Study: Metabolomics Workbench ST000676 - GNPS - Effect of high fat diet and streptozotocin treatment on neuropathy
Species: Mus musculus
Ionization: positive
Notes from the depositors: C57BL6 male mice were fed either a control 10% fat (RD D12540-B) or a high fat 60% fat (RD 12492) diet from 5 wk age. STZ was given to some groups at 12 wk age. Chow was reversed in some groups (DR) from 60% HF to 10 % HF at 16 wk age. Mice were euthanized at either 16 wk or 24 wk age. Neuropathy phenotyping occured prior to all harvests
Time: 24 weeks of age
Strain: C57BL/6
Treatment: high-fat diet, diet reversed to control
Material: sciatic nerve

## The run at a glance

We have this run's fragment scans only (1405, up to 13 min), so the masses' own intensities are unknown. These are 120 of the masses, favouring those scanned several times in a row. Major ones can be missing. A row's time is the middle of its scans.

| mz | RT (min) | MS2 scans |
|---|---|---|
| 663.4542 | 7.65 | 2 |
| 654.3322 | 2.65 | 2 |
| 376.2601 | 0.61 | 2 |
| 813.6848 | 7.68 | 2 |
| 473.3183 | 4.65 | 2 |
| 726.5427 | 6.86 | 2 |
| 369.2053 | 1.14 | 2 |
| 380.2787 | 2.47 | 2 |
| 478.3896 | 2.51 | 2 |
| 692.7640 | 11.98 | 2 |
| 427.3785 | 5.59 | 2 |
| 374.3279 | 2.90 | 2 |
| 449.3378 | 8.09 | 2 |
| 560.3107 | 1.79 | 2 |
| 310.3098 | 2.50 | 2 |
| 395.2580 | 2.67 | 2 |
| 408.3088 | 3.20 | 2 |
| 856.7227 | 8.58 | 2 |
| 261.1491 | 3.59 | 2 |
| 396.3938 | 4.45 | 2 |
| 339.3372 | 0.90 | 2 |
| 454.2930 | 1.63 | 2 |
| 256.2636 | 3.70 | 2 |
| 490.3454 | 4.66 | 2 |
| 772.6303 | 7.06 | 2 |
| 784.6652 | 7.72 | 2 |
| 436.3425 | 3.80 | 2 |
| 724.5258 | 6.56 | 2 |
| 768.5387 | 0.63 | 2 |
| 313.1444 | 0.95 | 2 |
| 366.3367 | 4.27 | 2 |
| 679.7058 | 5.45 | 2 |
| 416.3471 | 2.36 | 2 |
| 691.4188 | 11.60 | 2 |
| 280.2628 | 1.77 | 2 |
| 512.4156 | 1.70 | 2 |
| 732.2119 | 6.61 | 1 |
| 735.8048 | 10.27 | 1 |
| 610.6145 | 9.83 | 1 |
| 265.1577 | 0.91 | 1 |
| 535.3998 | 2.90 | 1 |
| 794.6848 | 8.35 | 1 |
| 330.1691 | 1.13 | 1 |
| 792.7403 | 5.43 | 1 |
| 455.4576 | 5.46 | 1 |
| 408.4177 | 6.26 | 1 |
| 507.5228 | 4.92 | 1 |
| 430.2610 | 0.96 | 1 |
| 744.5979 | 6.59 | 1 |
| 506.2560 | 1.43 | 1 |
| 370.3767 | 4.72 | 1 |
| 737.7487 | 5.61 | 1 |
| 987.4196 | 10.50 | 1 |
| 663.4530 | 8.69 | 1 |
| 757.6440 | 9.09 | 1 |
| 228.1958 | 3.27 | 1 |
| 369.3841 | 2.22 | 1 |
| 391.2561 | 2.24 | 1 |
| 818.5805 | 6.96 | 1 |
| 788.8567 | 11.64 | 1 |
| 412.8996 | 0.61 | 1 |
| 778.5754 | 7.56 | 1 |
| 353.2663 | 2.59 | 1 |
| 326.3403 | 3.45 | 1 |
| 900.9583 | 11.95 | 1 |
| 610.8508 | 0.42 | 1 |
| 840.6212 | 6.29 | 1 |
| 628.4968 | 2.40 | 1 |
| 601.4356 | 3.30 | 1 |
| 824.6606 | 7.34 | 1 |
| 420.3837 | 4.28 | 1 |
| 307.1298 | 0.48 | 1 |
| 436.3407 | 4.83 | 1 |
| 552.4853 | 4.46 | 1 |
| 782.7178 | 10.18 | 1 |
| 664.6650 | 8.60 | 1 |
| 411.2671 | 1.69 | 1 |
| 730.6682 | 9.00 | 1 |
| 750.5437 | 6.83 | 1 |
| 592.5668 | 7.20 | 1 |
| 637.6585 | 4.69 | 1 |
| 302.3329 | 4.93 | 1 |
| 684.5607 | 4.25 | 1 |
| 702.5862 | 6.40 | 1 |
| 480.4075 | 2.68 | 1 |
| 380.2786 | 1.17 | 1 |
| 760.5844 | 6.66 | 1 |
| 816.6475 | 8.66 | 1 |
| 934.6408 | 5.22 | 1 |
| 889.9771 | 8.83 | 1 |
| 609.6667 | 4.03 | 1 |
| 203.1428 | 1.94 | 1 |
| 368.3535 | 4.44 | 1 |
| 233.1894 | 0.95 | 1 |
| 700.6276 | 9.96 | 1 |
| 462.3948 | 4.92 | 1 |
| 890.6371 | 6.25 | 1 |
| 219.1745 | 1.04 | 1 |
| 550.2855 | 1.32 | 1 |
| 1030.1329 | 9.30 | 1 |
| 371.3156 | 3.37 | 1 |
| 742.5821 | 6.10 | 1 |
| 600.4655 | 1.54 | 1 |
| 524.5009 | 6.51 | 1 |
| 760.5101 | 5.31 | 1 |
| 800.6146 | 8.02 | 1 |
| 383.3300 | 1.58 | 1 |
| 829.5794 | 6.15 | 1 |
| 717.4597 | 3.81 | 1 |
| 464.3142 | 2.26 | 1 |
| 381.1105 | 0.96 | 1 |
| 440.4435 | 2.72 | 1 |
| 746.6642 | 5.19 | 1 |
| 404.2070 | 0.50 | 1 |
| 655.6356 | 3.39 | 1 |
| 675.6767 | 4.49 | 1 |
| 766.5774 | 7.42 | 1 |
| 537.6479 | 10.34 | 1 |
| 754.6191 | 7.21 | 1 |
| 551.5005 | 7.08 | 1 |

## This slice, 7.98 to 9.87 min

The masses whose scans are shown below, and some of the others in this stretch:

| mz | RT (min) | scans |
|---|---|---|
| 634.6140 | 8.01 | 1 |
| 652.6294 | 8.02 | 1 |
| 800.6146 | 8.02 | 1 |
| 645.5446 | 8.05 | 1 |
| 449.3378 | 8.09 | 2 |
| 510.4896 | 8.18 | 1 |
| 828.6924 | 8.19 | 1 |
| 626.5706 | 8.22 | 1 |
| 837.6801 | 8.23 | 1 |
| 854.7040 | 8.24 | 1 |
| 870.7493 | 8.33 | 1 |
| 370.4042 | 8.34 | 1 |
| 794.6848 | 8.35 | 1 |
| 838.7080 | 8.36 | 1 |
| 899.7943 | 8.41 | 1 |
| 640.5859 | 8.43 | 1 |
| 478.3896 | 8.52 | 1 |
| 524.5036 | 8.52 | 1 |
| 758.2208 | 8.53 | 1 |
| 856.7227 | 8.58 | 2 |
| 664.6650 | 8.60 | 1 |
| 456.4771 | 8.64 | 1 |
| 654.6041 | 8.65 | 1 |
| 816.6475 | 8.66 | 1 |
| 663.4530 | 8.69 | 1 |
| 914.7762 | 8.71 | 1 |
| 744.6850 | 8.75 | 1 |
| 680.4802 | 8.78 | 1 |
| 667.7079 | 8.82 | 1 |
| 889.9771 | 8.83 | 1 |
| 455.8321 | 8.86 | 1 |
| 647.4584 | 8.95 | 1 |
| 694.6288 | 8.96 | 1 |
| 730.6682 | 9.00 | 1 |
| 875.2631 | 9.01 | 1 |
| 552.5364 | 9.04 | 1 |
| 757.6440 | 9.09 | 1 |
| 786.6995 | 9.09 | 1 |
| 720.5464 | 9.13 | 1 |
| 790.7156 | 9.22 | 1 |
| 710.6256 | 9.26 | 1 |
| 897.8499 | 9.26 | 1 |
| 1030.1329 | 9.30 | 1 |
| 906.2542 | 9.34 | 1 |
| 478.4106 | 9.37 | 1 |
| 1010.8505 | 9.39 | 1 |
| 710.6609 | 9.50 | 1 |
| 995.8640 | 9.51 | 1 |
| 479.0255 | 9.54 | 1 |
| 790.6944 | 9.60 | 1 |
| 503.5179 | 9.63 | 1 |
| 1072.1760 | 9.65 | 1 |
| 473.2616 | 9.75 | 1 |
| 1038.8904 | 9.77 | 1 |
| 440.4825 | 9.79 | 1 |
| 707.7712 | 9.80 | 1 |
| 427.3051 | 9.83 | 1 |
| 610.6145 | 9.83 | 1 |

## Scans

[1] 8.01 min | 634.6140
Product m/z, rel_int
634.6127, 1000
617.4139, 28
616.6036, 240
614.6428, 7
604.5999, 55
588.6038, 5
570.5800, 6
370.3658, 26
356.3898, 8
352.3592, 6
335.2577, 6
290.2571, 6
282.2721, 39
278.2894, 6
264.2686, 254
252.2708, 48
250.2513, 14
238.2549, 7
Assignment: Ion formula C41H80NO3+; adduct and structure open. Likely class: Sphingolipids.
Fragment ions: 264.2686 C18H34N+ | 370.3658 C23H48NO2+ | 604.5999 C40H78NO2+ | 616.6036 C41H78NO2+ | 634.6127 C41H80NO3+ precursor

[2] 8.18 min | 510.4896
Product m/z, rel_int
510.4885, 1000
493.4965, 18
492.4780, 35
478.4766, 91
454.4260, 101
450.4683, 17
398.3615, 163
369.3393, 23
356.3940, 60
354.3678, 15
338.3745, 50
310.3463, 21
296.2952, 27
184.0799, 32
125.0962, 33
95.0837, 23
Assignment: Best ion formula, uncertain: C32H64NO3+. This scan alone may not settle the call.
Fragment ions: 125.0962 C8H13O+ | 296.2952 C19H38NO+ | 310.3463 C21H44N+ | 369.3393 C23H45O3+ | 398.3615 C24H48NO3+ | 450.4683 C30H60NO+ | 454.4260 C28H56NO3+ | 492.4780 C32H62NO2+ | 510.4885 C32H64NO3+ precursor

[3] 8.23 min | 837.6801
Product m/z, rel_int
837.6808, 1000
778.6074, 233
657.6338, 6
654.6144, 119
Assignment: Ion C47H95N2NaO6P+, likely [M+Na]+ of C47H95N2O6P; structure open.
Fragment ions: 778.6074 C44H86NNaO6P+ | 837.6808 C47H95N2NaO6P+ precursor

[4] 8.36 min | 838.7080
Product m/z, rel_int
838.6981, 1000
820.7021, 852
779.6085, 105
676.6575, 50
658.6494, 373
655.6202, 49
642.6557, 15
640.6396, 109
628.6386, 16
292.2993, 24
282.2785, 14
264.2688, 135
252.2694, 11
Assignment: Losses from the precursor: H2O to 820.7021, C6H12O6 to 658.6494. Formula: undetermined. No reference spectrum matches.

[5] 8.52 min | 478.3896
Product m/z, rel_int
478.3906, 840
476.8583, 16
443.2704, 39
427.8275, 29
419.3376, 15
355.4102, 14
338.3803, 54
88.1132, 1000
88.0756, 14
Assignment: Best ion formula, uncertain: C29H52NO4+. This scan alone may not settle the call.
Fragment ions: 88.1132 C5H14N+ | 338.3803 C23H48N+ | 478.3906 C29H52NO4+ precursor

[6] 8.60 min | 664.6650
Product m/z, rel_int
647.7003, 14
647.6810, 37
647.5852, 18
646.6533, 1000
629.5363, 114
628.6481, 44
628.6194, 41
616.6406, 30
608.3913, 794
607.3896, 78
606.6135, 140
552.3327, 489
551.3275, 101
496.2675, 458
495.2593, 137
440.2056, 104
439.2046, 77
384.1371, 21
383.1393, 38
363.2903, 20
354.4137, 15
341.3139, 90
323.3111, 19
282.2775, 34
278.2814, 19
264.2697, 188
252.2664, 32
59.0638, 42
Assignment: Ion C43H86NO3+, likely [M+H]+ of C43H85NO3; structure open.

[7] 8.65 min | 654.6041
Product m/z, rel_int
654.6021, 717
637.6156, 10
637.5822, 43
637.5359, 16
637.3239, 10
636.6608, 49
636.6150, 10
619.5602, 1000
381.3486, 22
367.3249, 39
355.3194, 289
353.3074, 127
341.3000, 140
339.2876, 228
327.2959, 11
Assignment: Ion formula C40H80NO5+; adduct and structure open. This scan alone may not settle the call.

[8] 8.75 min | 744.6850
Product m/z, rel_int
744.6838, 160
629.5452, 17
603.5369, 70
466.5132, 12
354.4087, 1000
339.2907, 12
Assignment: Formula candidates: C48H90NO4+, score 0.70. If C48H90NO4+: peaks explained: 603.5369 C39H71O4+, 354.4087 C24H52N+. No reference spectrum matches.

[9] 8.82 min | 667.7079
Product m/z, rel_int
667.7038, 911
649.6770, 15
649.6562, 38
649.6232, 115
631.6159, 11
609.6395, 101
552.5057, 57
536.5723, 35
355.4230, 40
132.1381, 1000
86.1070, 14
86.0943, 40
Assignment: Best ion formula, uncertain: C43H91N2O2+. This scan alone may not settle the call.
Candidates for C43H90N2O2 [M+H]+, with the chance of each: 29% avridine, CCCCCCCCCCCCCCCCCCN(CCCCCCCCCCCCCCCCCC)CCCN(CCO)CCO | 71% something else
Fragment ions: 132.1381 C7H18NO+ | 667.7038 C43H91N2O2+ precursor

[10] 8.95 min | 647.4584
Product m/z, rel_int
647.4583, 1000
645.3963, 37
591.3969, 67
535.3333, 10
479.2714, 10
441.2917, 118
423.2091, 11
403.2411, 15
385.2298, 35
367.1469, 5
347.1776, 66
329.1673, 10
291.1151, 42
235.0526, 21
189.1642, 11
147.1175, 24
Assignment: Tentatively Irgafos 168, CC(C)(C)c1ccc(OP(Oc2ccc(C(C)(C)C)cc2C(C)(C)C)Oc2ccc(C(C)(C)C)cc2C(C)(C)C)c(C(C)(C)C)c1 (C42H63O3P, [M+H]+). Likely class: Benzene and substituted derivatives.
Candidates for C42H63O3P [M+H]+, with the chance of each: 60% Irgafos 168, CC(C)(C)c1ccc(OP(Oc2ccc(C(C)(C)C)cc2C(C)(C)C)Oc2ccc(C(C)(C)C)cc2C(C)(C)C)c(C(C)(C)C)c1 | 4% tris(3,5-ditert-butylphenyl) phosphite, CC(C)(C)c1cc(OP(Oc2cc(C(C)(C)C)cc(C(C)(C)C)c2)Oc2cc(C(C)(C)C)cc(C(C)(C)C)c2)cc(C(C)(C)C)c1 | 36% something else
Fragment ions: 147.1175 C11H15+ | 189.1642 C14H21+ | 235.0526 C12H12O3P+ | 291.1151 C16H20O3P+ | 367.1469 C22H24O3P+ | 403.2411 C24H36O3P+ | 423.2091 C26H32O3P+ | 479.2714 C30H40O3P+ | 535.3333 C34H48O3P+ | 591.3969 C38H56O3P+ | 647.4583 C42H64O3P+ precursor

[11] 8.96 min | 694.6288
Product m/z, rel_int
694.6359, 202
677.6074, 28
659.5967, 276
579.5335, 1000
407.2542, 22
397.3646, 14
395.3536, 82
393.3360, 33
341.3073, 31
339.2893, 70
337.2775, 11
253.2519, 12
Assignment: Ion C43H84NO5+, likely [M+NH4]+ of C43H80O5; structure open. Likely class: Glycerolipids.
Fragment ions: 339.2893 C21H39O3+ | 395.3536 C25H47O3+ | 579.5335 C37H71O4+ | 659.5967 C43H79O4+ | 694.6359 C43H84NO5+ precursor

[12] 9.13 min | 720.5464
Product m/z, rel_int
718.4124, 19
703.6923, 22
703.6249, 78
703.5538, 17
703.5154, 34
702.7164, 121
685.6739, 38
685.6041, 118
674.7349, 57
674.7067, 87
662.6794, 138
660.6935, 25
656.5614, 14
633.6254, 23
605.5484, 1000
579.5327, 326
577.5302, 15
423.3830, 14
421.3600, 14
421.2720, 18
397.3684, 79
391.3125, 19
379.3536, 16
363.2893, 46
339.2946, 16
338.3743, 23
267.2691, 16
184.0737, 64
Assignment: Formula candidates: C39H80NO6P2+, score 0.22. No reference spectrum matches.

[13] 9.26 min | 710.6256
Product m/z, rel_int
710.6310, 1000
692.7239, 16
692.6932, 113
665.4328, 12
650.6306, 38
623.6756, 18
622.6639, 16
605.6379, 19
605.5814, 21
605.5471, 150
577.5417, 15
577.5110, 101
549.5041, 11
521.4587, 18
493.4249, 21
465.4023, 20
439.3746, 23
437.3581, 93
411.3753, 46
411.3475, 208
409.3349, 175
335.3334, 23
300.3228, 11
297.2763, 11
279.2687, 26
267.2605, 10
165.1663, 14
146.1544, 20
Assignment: Best ion formula, uncertain: C43H84NO6+. Likely class: Glycerolipids. This scan alone may not settle the call.
Fragment ions: 279.2687 C19H35O+ | 335.3334 C23H43O+ | 411.3475 C25H47O4+ | 493.4249 C31H57O4+ | 521.4587 C33H61O4+ | 577.5110 C36H67NO4+• | 605.5471 C39H73O4+ | 710.6310 C43H84NO6+ precursor

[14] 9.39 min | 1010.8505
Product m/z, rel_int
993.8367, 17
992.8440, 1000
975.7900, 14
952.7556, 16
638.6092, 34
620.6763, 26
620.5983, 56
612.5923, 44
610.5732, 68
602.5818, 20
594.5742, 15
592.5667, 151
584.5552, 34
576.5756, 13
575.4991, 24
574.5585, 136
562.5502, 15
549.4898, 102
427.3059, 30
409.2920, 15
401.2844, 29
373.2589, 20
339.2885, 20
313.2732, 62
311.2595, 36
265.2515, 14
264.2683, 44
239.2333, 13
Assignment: Best ion formula, uncertain: C60H114NO10+. The selected precursor is its M+2 isotope peak.

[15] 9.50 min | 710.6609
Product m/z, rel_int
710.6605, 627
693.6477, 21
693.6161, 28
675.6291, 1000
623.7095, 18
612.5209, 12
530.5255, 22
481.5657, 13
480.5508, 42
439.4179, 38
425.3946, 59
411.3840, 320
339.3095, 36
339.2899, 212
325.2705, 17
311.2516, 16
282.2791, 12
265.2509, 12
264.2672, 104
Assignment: Formula candidates: C44H88NO5+, score 0.31. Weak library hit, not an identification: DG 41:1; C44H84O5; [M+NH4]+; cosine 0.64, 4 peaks.

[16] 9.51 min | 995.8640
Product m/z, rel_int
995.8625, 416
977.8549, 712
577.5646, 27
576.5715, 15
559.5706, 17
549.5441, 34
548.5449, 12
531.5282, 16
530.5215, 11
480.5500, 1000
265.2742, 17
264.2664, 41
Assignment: Best ion formula, uncertain: C64H115O7+.

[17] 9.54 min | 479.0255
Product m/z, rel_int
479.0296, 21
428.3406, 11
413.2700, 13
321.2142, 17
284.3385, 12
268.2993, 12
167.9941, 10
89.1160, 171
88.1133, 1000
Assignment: Low-mass fragments fit 88.1133 C5H14N+. Formula candidates: C15H17N2O12P2+, score 0.12. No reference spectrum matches.

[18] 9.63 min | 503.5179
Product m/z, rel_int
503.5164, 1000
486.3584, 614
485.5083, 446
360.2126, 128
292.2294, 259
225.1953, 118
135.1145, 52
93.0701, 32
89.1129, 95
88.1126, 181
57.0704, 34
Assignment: Best ion formula, uncertain: C35H67O+. This scan alone may not settle the call.

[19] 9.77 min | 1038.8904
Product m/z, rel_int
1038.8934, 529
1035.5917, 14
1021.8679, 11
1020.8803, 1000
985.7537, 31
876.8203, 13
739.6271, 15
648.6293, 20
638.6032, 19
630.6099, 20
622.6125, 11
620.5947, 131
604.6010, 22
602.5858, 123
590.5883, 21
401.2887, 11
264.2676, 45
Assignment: Ion C62H120NO10+, likely [M+H]+ of C62H119NO10; structure open. Likely class: Sphingolipids.
Fragment ions: 264.2676 C18H34N+ | 602.5858 C40H76NO2+ | 620.5947 C40H78NO3+ | 1020.8803 C62H118NO9+ | 1038.8934 C62H120NO10+ precursor

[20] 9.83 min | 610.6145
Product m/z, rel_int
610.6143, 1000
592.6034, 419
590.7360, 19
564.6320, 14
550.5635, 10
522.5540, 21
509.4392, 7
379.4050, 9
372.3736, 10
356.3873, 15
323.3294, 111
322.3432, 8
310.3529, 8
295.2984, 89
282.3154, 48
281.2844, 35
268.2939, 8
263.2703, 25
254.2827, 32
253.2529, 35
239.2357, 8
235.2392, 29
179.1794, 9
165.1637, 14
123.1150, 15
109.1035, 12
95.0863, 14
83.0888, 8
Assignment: Best ion formula, uncertain: C39H80NO3+.
Fragment ions: 253.2529 C17H33O+ | 254.2827 C17H36N+ | 281.2844 C19H37O+ | 282.3154 C19H40N+ | 295.2984 C20H39O+ | 323.3294 C22H43O+ | 592.6034 C39H78NO2+ | 610.6143 C39H80NO3+ precursor

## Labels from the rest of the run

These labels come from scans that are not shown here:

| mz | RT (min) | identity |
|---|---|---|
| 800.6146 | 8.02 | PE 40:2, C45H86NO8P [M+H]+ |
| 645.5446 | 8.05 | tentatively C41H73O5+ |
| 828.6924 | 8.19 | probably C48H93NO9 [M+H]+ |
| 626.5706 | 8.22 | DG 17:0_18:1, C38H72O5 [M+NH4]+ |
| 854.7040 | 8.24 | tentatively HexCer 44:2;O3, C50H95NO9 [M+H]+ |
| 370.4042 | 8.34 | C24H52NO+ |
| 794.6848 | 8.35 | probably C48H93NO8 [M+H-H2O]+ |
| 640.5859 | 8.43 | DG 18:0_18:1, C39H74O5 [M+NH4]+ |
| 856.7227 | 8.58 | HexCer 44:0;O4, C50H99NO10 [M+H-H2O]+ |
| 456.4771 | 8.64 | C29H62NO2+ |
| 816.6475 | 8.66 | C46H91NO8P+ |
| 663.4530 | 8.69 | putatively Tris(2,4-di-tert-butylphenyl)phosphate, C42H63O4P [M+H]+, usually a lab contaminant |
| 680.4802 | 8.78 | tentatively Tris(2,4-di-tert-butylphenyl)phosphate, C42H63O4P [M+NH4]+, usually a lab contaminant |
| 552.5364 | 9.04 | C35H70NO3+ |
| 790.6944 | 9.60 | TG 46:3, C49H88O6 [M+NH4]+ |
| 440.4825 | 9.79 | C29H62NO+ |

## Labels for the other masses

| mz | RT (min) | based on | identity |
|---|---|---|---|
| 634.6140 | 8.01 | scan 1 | C41H80NO3+ |
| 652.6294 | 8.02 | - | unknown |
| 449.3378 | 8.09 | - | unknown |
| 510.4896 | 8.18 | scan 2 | tentatively C32H64NO3+ |
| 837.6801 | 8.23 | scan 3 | probably C47H95N2O6P [M+Na]+ |
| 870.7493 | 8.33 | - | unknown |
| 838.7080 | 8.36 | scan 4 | unknown |
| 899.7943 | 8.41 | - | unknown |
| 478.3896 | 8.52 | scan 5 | tentatively C29H52NO4+ |
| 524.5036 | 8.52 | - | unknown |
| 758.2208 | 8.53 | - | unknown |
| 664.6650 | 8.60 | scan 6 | probably C43H85NO3 [M+H]+ |
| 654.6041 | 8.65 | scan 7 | probably C40H80NO5+ |
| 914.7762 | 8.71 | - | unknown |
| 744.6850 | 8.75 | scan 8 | unknown |
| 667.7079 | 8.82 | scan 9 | tentatively C43H91N2O2+ |
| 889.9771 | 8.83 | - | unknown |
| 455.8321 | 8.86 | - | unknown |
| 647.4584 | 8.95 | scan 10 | tentatively Irgafos 168, C42H63O3P [M+H]+, usually a lab contaminant |
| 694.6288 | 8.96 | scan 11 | probably C43H80O5 [M+NH4]+ |
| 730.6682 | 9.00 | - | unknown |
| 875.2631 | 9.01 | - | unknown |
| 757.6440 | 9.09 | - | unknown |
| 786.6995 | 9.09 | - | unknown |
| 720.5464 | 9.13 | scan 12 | unknown |
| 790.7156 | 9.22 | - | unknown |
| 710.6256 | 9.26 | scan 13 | tentatively C43H84NO6+ |
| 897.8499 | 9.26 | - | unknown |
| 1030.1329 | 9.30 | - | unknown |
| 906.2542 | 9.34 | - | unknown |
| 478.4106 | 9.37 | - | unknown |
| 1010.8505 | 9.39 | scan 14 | perhaps an isotope peak of C60H114NO10+ |
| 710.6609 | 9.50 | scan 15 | unknown |
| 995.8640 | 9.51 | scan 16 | tentatively C64H115O7+ |
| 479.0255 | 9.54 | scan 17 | unknown |
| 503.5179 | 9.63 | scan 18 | tentatively C35H67O+ |
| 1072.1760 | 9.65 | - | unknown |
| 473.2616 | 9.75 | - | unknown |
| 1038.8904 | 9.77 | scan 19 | probably C62H119NO10 [M+H]+ |
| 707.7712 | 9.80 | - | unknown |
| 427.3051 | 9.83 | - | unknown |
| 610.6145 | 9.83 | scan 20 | tentatively C39H80NO3+ |